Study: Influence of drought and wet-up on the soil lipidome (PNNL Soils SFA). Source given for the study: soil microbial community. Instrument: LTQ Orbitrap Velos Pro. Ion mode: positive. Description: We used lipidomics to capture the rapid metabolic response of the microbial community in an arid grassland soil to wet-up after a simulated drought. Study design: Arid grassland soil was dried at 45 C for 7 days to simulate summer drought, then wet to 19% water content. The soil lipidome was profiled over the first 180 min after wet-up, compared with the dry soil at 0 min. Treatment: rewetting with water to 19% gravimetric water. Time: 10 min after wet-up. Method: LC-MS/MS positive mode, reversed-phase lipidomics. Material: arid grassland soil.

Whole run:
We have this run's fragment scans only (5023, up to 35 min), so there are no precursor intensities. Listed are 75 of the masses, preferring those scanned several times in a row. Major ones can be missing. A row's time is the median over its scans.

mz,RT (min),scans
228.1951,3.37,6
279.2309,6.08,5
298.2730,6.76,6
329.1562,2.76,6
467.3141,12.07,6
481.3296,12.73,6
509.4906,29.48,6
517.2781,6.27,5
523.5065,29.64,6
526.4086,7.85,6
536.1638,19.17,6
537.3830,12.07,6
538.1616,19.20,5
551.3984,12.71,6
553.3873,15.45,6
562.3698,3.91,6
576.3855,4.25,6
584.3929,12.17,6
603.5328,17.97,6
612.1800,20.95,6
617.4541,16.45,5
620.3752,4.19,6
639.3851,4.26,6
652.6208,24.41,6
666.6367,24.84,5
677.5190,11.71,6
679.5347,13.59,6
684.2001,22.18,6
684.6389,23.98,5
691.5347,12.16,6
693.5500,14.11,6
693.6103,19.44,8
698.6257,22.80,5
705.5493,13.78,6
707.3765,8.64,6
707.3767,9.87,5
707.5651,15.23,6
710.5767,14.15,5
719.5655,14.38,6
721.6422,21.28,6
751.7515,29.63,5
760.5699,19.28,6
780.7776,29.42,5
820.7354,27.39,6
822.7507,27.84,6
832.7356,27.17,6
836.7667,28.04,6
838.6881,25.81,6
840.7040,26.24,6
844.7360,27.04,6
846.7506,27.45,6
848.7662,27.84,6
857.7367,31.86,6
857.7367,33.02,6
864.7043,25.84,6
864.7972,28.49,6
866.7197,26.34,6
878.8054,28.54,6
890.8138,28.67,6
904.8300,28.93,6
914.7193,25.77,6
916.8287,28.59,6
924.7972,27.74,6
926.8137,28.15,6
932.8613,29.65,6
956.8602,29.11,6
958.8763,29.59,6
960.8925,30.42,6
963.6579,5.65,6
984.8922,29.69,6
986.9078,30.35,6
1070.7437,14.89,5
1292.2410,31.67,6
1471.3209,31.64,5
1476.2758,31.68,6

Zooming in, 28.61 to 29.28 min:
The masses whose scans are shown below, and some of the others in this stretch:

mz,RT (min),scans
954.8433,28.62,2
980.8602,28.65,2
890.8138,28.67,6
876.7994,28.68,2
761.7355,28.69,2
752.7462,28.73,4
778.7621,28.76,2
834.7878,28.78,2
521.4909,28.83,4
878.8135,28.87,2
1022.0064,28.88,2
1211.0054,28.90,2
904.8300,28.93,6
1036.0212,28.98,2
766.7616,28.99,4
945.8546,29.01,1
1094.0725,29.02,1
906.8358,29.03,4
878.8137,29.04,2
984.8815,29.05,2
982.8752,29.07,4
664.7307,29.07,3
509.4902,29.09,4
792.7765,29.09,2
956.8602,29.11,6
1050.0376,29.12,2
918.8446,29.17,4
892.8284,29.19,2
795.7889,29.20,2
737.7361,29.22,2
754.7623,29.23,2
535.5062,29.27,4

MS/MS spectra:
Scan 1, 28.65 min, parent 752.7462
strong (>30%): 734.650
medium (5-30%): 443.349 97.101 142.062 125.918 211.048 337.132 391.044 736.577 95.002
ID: Best ion formula, uncertain: C48H98NO4+.

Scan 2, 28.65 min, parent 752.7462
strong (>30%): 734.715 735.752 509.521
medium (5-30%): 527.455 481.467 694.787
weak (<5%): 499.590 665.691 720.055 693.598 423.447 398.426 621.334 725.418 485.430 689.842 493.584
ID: Best ion formula, uncertain: C48H98NO4+.

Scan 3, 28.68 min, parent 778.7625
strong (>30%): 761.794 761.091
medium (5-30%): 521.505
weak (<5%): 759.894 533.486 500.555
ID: Best ion formula, uncertain: C50H100NO4+. A better scan would help confirm this. Some main peaks are unassigned, so the spectrum may be mixed.

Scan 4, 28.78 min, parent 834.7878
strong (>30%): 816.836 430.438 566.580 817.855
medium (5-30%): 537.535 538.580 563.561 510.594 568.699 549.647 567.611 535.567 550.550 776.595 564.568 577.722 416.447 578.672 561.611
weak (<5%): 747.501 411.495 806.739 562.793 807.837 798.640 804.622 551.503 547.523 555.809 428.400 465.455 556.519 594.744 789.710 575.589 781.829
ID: Best ion formula, uncertain: C53H104NO5+.

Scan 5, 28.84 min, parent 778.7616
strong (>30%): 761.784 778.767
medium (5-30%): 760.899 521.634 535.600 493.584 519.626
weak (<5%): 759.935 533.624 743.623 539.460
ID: Best ion formula, uncertain: C50H100NO4+. A better scan would help confirm this. Some main peaks are unassigned, so the spectrum may be mixed.

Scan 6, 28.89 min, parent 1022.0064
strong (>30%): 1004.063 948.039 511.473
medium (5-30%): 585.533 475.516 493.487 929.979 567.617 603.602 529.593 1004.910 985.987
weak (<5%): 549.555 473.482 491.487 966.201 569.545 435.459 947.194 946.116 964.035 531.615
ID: Best ion formula, uncertain: C66H133O6+. A better scan would help confirm this. Some main peaks are unassigned, so the spectrum may be mixed.

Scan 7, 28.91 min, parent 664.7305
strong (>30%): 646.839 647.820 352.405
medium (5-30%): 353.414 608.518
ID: Likely inorganic or metal-containing ion.

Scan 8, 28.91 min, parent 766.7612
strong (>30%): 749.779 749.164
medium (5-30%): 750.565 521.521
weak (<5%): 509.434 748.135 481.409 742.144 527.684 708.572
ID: Best ion formula, uncertain: C49H100NO4+. Some main peaks are unassigned, so the spectrum may be mixed.

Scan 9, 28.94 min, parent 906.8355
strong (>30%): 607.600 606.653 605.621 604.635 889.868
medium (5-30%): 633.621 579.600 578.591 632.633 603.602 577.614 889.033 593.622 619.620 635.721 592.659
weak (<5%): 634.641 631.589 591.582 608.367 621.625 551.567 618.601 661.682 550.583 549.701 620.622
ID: Composition C57H110NO6+; not identified further. Class: Glycerolipids. What was isolated is the M+2 isotope of that ion.

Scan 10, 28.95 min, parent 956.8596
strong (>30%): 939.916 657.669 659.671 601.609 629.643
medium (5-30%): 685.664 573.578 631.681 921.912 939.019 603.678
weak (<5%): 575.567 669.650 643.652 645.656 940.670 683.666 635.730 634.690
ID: Best ion formula, uncertain: C61H114NO6+.

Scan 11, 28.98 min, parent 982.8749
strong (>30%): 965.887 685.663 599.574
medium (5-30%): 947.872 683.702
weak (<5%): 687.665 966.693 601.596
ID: Best ion formula, uncertain: C63H116NO6+. A better scan would help confirm this.

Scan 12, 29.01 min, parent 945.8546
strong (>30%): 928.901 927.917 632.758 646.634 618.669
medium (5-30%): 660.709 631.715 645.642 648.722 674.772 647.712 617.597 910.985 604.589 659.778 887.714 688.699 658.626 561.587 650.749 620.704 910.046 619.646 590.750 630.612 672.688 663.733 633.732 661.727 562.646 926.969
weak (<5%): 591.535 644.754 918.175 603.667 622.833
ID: Best ion formula, uncertain: C59H113N2O6+. This ion alone may not settle the call.

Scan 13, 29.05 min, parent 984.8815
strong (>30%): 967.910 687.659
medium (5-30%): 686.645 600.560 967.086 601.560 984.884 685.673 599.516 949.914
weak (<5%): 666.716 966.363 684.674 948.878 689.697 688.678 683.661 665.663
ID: Best ion formula, uncertain: C63H116NO6+. What was isolated is the M+2 isotope of that ion.

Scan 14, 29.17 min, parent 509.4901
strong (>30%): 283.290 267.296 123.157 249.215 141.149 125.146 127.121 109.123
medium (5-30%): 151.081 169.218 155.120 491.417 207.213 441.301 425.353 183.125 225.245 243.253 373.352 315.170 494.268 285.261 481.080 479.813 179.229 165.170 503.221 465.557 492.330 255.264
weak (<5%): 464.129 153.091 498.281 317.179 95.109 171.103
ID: Best ion formula, uncertain: C33H65O3+. A better scan would help confirm this. Some main peaks are unassigned, so the spectrum may be mixed.

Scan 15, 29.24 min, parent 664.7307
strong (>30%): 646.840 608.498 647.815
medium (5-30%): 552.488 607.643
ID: Likely inorganic or metal-containing ion. A better scan would help confirm this.

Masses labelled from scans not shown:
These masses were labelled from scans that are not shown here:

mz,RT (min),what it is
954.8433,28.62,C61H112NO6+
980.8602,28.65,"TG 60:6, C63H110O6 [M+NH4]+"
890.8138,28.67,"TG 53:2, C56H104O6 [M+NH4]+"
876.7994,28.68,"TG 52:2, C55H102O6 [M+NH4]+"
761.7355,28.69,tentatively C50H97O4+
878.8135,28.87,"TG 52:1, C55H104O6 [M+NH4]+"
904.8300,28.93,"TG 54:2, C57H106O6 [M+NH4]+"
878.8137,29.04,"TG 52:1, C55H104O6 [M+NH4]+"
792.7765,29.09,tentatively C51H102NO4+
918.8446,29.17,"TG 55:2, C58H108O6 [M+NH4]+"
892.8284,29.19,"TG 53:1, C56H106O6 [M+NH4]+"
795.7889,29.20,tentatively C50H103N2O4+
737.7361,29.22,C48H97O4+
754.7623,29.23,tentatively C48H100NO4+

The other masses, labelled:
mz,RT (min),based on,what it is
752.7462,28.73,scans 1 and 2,tentatively C48H98NO4+
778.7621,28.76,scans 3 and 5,tentatively C50H100NO4+ (the spectrum may be mixed)
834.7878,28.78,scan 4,tentatively C53H104NO5+
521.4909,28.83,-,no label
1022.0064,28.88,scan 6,tentatively C66H133O6+ (the spectrum may be mixed)
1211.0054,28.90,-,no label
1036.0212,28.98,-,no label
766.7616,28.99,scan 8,tentatively C49H100NO4+ (the spectrum may be mixed)
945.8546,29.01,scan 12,tentatively C59H113N2O6+
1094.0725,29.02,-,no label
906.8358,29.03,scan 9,perhaps an isotope peak of C57H110NO6+
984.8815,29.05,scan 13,perhaps an isotope peak of C63H116NO6+
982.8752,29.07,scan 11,tentatively C63H116NO6+
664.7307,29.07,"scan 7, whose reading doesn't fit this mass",no label
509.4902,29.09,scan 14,tentatively C33H65O3+ (the spectrum may be mixed)
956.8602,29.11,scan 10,tentatively C61H114NO6+
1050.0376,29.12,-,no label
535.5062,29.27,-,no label